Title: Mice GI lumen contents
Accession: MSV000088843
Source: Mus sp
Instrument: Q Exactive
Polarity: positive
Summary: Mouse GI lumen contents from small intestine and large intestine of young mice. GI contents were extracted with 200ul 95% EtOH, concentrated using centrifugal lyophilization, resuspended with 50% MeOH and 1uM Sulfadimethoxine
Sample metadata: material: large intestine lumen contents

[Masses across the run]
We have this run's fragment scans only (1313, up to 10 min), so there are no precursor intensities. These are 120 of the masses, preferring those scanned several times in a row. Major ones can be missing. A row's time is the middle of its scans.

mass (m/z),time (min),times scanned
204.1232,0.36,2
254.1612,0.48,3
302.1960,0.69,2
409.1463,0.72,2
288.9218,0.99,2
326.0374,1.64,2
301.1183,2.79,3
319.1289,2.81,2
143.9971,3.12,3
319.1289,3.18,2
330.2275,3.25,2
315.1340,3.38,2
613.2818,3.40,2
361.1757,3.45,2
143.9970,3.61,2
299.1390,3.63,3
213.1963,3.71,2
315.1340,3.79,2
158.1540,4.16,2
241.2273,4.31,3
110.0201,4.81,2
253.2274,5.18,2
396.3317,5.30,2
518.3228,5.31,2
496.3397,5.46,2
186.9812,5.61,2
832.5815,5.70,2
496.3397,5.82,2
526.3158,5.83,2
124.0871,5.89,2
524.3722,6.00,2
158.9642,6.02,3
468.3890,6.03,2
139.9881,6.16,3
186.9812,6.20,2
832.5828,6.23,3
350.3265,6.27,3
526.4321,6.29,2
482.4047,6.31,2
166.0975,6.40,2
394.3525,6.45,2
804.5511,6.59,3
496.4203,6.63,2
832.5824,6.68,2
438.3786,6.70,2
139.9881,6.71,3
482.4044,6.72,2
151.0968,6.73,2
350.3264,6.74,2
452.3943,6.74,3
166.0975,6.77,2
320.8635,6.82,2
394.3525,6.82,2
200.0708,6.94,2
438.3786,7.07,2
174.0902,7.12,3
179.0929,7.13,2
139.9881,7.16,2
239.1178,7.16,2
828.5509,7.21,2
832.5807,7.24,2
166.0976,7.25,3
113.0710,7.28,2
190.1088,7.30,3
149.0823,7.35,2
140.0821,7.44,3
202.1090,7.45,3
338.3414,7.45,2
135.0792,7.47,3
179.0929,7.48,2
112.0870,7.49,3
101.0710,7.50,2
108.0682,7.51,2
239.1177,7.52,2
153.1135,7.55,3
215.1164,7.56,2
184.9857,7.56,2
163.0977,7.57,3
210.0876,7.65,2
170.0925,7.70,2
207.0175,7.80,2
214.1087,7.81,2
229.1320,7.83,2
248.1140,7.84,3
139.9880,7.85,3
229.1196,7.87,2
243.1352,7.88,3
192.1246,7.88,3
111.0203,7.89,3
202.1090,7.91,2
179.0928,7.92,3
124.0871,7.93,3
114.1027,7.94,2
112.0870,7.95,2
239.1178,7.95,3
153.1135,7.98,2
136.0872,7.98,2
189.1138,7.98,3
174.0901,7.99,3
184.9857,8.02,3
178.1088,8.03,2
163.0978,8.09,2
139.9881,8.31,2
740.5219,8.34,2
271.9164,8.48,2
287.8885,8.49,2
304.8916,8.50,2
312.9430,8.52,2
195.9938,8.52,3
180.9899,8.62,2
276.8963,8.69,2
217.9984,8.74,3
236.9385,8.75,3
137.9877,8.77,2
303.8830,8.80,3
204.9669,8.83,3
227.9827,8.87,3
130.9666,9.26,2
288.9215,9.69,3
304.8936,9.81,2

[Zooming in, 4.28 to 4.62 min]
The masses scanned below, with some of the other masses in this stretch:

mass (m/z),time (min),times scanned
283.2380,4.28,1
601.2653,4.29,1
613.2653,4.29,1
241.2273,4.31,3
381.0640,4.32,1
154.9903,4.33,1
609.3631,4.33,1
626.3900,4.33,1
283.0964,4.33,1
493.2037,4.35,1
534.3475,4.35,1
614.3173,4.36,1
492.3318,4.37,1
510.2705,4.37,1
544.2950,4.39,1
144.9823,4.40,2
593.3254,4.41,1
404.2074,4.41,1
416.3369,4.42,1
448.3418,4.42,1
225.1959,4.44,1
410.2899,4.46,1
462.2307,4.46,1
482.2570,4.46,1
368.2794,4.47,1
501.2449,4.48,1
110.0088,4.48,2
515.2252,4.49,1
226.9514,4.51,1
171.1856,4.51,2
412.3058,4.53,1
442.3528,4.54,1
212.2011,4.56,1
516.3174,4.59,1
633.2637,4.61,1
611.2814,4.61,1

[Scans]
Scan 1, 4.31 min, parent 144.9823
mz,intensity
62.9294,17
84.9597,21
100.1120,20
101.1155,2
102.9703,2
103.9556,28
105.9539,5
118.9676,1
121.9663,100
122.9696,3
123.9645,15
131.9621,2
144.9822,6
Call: Likely inorganic or metal-containing ion.

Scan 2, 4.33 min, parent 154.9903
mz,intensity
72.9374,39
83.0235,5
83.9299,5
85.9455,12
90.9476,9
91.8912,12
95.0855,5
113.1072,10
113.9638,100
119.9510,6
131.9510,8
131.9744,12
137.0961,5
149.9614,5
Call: Likely inorganic or metal-containing ion.

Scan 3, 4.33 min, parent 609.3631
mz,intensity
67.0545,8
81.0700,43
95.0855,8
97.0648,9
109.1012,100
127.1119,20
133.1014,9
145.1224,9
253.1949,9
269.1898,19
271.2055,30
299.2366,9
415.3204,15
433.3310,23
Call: Composition C33H53O10+; not identified further. Likely class: Steroids and steroid derivatives.
Fragment ions:
  433.3310 C27H45O4+ (loss of C6H8O6)
  415.3204 C27H43O3+ (loss of C6H10O7)
  299.2366 C21H31O+
  271.2055 C19H27O+
  269.1898 C19H25O+
  253.1949 C19H25+
  145.1224 C8H17O2+
  133.1014 C10H13+
  127.1119 C8H15O+
  109.1012 C8H13+
  97.0648 C6H9O+
  95.0855 C7H11+
  81.0700 C6H9+
  67.0545 C5H7+

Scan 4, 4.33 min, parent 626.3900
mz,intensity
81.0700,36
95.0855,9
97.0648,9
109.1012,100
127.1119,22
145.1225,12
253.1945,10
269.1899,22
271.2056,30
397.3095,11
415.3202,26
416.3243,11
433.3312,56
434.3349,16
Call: Ion C33H56NO10+, likely [M+NH4]+ of C33H52O10; structure open. Likely class: Steroids and steroid derivatives.
Fragment ions:
  433.3312 C27H45O4+ (loss of C6H11NO6)
  415.3202 C27H43O3+
  397.3095 C27H41O2+
  271.2056 C19H27O+
  269.1899 C19H25O+
  253.1945 C19H25+
  145.1225 C8H17O2+
  127.1119 C8H15O+
  109.1012 C8H13+
  97.0648 C6H9O+
  95.0855 C7H11+
  81.0700 C6H9+

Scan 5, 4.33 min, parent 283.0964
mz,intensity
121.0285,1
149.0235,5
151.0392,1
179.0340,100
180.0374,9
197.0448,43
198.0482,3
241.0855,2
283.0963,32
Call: Ion C17H15O4+, likely [M+H]+ of C17H14O4; structure open.
Fragment ions:
  283.0963 precursor
  179.0340 C9H7O4+ (loss of C8H8)
  149.0235 C8H5O3+ (loss of C9H10O)

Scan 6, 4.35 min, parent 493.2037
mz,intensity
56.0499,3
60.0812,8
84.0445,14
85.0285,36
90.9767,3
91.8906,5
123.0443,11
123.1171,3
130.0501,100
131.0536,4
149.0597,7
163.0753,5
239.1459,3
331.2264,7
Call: Small ions: 130.0501 C5H8NO3+, 123.0443 C7H7O2+, 85.0285 C4H5O2+, 84.0445 C4H6NO+, 60.0812 C3H10N+. Commonly read as 85.0285 (the acylcarnitine marker), though other structures fit. Formula: undetermined. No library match.

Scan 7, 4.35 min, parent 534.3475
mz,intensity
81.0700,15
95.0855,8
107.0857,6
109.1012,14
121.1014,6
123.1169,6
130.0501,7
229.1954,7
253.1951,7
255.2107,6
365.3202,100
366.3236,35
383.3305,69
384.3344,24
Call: Small ions: 130.0501 C5H8NO3+, 123.1169 C9H15+, 121.1014 C9H13+, 109.1012 C8H13+, 107.0857 C8H11+, 95.0855 C7H11+, 81.0700 C6H9+. Formula: undetermined. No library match.

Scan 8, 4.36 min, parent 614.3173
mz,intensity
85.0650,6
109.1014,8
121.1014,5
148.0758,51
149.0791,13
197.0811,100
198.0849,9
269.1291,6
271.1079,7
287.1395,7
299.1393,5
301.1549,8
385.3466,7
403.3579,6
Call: Small ions: 109.1014 C8H13+, 85.0650 C5H9O+. Formula: undetermined. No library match.

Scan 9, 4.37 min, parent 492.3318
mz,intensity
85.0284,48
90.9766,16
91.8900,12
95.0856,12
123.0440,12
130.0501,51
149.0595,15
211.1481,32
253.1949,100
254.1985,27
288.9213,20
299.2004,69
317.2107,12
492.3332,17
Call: Candidate ion formulas, none certain: C28H46NO6+, score 0.56. If C28H46NO6+: fragments: 317.2107 C20H29O3+, 299.2004 C20H27O2+, 253.1949 C19H25+, 211.1481 C16H19+, 149.0595 C9H9O2+, 130.0501 C5H8NO3+, 123.0440 C7H7O2+, 95.0856 C7H11+, 85.0284 C4H5O2+. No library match.

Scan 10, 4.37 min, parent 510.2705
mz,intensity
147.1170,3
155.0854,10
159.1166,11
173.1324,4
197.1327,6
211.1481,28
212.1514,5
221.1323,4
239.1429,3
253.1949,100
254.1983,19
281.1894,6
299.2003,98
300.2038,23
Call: Small ions: 159.1166 C12H15+, 155.0854 C12H11+. Formula: undetermined. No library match.

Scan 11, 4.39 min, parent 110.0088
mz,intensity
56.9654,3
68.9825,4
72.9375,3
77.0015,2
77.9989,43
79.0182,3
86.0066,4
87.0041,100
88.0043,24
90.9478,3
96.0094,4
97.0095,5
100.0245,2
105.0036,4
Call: Probably not a sample metabolite as such: magnesium adduct ion, MgC3H4NO2+.

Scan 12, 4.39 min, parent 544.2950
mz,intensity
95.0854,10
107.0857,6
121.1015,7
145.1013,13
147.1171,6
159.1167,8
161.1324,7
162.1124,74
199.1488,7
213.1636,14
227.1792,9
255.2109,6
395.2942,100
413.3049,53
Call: Small ions: 162.1124 C7H16NO3+, 161.1324 C12H17+, 159.1167 C12H15+, 147.1171 C11H15+, 145.1013 C11H13+, 121.1015 C9H13+, 107.0857 C8H11+, 95.0854 C7H11+. Formula: undetermined. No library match.

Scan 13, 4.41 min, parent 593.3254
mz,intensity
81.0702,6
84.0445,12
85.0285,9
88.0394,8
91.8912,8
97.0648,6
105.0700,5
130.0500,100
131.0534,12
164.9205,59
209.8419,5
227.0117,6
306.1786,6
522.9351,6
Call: Small ions: 130.0500 C5H8NO3+, 105.0700 C8H9+, 97.0648 C6H9O+, 88.0394 C3H6NO2+, 85.0285 C4H5O2+, 84.0445 C4H6NO+, 81.0702 C6H9+. Formula: undetermined. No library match.

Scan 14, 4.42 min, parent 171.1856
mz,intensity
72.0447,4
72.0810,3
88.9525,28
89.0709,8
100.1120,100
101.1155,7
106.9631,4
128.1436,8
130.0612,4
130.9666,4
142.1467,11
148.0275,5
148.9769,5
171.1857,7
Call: Ion C10H23N2+, likely [M+H]+ of C10H22N2; structure open.
Chance of each structure for C10H22N2 [M+H]+:
  N,N,N',N'-tetraethylethene-1,2-diamine, CCN(C=CN(CC)CC)CC (0.17)
  none of these (0.83)
Fragment ions:
  171.1857 precursor
  128.1436 C8H18N+ (loss of C2H5N)
  100.1120 C6H14N+ (loss of C4H9N)

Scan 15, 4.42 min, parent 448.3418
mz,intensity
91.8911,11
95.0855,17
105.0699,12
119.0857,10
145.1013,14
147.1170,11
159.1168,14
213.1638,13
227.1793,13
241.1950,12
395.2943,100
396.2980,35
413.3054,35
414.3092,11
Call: Ion C27H46NO4+, likely [M+NH4]+ of C27H42O4; structure open. Likely class: Steroids and steroid derivatives.
Fragment ions:
  413.3054 C27H41O3+ (loss of H2O + NH3)
  395.2943 C27H39O2+ (loss of 2 H2O + NH3)
  241.1950 C18H25+
  227.1793 C17H23+
  213.1638 C16H21+
  159.1168 C12H15+
  147.1170 C11H15+
  145.1013 C11H13+
  119.0857 C9H11+
  105.0699 C8H9+
  95.0855 C7H11+

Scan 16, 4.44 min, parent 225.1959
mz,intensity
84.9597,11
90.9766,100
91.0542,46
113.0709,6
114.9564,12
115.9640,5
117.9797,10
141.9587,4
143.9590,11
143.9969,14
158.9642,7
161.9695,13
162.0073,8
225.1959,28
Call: Tentative composition C13H25N2O+. The call may need more than this one scan. Some main peaks are unassigned, so the spectrum may be mixed.

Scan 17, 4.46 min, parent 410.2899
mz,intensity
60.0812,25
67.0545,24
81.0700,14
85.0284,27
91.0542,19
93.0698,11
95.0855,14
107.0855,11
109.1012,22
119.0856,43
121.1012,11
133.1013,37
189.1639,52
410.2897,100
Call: Fragments are those of a acylcarnitine. Mass fits CAR 16:3;O, C23H39NO5, as [M+H]+. The places of the oxygens and of any double bond are not determined.
Fragment ions:
  410.2897 precursor
  189.1639 C14H21+
  133.1013 C10H13+
  121.1012 C9H13+
  119.0856 C9H11+
  109.1012 C8H13+
  107.0855 C8H11+
  95.0855 C7H11+
  93.0698 C7H9+
  91.0542 C7H7+
  85.0284 C4H5O2+
  81.0700 C6H9+
  67.0545 C5H7+
  60.0812 C3H10N+

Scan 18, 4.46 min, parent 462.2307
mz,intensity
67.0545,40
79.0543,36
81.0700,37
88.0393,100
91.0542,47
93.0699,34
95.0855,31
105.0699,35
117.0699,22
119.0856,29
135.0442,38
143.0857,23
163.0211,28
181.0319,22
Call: Level 4: C25H35NO5S | [M+H]+.
Fragment ions:
  181.0319 C9H9O2S+
  163.0211 C9H7OS+
  143.0857 C11H11+
  135.0442 C8H7O2+
  119.0856 C9H11+
  117.0699 C9H9+
  105.0699 C8H9+
  95.0855 C7H11+
  93.0699 C7H9+
  91.0542 C7H7+
  88.0393 C3H6NO2+
  81.0700 C6H9+
  79.0543 C6H7+
  67.0545 C5H7+

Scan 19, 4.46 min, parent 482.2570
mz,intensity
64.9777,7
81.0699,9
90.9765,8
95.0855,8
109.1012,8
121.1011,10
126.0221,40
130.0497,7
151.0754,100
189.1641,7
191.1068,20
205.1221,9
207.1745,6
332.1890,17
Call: Ion C25H40NO6S+, likely [M+H]+ of C25H39NO6S; structure open.
Chance of each structure for C25H39NO6S [M+H]+:
  CC(=CCCC1(C)CCc2cc(O)c(C)c(C)c2O1)CCCC(C)C(=O)NCCS(=O)(=O)O (in silico) (0.16)
  none of these (0.84)
Fragment ions:
  332.1890 C16H30NO4S+ (loss of C9H10O2)
  207.1745 C14H23O+
  205.1221 C13H17O2+
  191.1068 C12H15O2+
  189.1641 C14H21+
  151.0754 C9H11O2+
  130.0497 C5H8NO3+
  126.0221 C2H8NO3S+
  121.1011 C9H13+
  109.1012 C8H13+
  95.0855 C7H11+
  81.0699 C6H9+

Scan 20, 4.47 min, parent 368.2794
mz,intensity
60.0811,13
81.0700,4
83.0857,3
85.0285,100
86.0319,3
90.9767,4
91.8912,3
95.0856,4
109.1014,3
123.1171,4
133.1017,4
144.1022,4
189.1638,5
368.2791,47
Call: Composition C21H38NO4+; not identified further. Likely class: Fatty Acyls.
Fragment ions:
  368.2791 precursor
  189.1638 C14H21+ (loss of C7H17NO4)
  144.1022 C7H14NO2+
  95.0856 C7H11+
  85.0285 C4H5O2+
  60.0811 C3H10N+

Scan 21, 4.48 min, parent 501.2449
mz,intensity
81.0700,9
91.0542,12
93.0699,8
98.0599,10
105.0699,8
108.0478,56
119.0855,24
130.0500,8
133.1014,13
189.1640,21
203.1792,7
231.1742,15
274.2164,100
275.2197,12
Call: Small ions: 133.1014 C10H13+, 130.0500 C5H8NO3+, 119.0855 C9H11+, 105.0699 C8H9+, 98.0599 C5H8NO+, 93.0699 C7H9+, 91.0542 C7H7+, 81.0700 C6H9+. Candidate ion formulas, none certain: C24H41N2O5S2+, score 0.32. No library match.

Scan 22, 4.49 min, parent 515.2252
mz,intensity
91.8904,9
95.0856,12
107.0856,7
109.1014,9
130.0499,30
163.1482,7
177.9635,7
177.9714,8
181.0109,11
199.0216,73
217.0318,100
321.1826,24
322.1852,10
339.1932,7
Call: Composition C26H36NaO9+; not identified further.
Fragment ions:
  339.1932 C20H28NaO3+ (loss of C6H8O6)
  321.1826 C20H26NaO2+ (loss of C6H10O7)
  217.0318 C6H10NaO7+
  199.0216 C6H8NaO6+
  181.0109 C6H6NaO5+
  163.1482 C12H19+
  109.1014 C8H13+
  107.0856 C8H11+
  95.0856 C7H11+

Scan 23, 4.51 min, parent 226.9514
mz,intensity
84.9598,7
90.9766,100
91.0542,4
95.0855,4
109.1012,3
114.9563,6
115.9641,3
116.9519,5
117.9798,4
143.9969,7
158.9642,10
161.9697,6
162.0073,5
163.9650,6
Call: Likely salt cluster ion.

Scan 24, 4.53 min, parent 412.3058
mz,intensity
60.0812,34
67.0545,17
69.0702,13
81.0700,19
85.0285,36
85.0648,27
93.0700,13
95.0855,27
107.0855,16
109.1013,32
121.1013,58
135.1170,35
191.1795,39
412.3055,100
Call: acylcarnitine; CAR 16:2;O; C23H41NO5; [M+H]+. The places of the oxygens and of any double bond are not determined.
Fragment ions:
  412.3055 precursor
  191.1795 C14H23+
  135.1170 C10H15+
  121.1013 C9H13+
  109.1013 C8H13+
  107.0855 C8H11+
  95.0855 C7H11+
  93.0700 C7H9+
  85.0648 C5H9O+
  85.0285 C4H5O2+
  81.0700 C6H9+
  69.0702 C5H9+
  67.0545 C5H7+
  60.0812 C3H10N+

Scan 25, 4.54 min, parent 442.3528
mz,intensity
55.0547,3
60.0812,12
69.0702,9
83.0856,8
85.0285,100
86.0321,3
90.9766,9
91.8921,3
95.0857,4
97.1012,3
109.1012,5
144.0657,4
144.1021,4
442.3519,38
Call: Fragments are those of a acylcarnitine. Mass fits CAR 18:1;O, C25H47NO5, as [M+H]+.
Fragment ions:
  442.3519 precursor
  144.1021 C7H14NO2+
  144.0657 C6H10NO3+
  109.1012 C8H13+
  85.0285 C4H5O2+
  83.0856 C6H11+
  69.0702 C5H9+
  60.0812 C3H10N+

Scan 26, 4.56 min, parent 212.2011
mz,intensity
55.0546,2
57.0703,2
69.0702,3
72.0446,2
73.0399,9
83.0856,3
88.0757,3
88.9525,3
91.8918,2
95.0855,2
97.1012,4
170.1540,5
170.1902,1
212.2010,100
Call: Ion C13H26NO+, likely [M+H]+ of C13H25NO; structure open.
Chance of each structure for C13H25NO [M+H]+:
  N-Ethyl-4-menthane-3-carboxamide, CCNC(=O)C1CC(C)CCC1C(C)C (0.28)
  none of these (0.72)
Fragment ions:
  212.2010 precursor
  170.1902 C11H24N+ (loss of C2H2O)
  170.1540 C10H20NO+ (loss of C3H6)
  97.1012 C7H13+ (loss of C6H13NO)
  95.0855 C7H11+ (loss of C6H15NO)
  88.0757 C4H10NO+ (loss of C9H16)
  83.0856 C6H11+ (loss of C7H15NO)
  72.0446 C3H6NO+ (loss of C10H20)
  69.0702 C5H9+ (loss of C8H17NO)
  57.0703 C4H9+ (loss of C9H17NO)
  55.0546 C4H7+ (loss of C9H19NO)

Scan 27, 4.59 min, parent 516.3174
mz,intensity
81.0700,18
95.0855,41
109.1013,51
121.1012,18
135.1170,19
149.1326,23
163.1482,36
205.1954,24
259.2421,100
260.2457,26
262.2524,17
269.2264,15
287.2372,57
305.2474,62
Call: Tentative composition C26H46NO9+.
Fragment ions:
  305.2474 C20H33O2+
  287.2372 C20H31O+
  269.2264 C20H29+
  262.2524 C18H32N+
  259.2421 C19H31+
  205.1954 C15H25+
  163.1482 C12H19+
  149.1326 C11H17+
  135.1170 C10H15+
  121.1012 C9H13+
  109.1013 C8H13+
  95.0855 C7H11+
  81.0700 C6H9+

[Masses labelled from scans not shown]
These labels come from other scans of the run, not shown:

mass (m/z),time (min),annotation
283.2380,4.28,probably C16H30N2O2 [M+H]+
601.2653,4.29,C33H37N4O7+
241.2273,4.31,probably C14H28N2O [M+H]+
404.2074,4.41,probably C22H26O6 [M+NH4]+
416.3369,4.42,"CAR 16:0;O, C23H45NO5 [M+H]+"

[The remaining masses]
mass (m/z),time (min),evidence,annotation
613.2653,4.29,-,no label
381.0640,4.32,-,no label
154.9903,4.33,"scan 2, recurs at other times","probably an inorganic or metal-containing ion (perhaps background, or a peak's tail)"
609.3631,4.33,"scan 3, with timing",probably [M+H]+ of the molecule that gives 626.3900 (C33H52O10)
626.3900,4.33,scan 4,probably C33H52O10 [M+NH4]+
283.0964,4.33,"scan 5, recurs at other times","probably C17H14O4 [M+H]+ (perhaps background, or a peak's tail)"
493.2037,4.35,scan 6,no label
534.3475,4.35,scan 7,no label
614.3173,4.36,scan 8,no label
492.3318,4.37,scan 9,no label
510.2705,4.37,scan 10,no label
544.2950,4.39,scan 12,no label
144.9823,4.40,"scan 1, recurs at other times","probably an inorganic or metal-containing ion (perhaps background, or a peak's tail)"
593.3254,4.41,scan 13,no label
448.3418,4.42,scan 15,probably C27H42O4 [M+NH4]+
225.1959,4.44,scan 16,tentatively C13H25N2O+ (the spectrum may be mixed)
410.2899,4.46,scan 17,"CAR 16:3;O, C23H39NO5 [M+H]+"
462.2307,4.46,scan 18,probably C25H35NO5S [M+H]+
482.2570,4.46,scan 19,probably C25H39NO6S [M+H]+
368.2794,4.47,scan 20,C21H38NO4+
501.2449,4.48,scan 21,no label
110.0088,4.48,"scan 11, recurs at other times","probably a magnesium adduct ion (perhaps background, or a peak's tail)"
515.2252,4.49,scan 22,C26H36NaO9+
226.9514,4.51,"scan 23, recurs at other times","probably a salt cluster ion (perhaps background, or a peak's tail)"
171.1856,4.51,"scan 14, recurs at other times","probably C10H22N2 [M+H]+ (perhaps background, or a peak's tail)"
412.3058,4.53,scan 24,"CAR 16:2;O, C23H41NO5 [M+H]+"
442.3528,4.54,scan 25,"CAR 18:1;O, C25H47NO5 [M+H]+"
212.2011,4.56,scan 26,probably C13H25NO [M+H]+
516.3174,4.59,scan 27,tentatively C26H46NO9+
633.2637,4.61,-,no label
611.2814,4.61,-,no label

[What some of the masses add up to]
- At 4.33 min, 2 masses probably come from one molecule, C33H52O10: 626.3900 [M+NH4]+ and 609.3631 [M+H]+.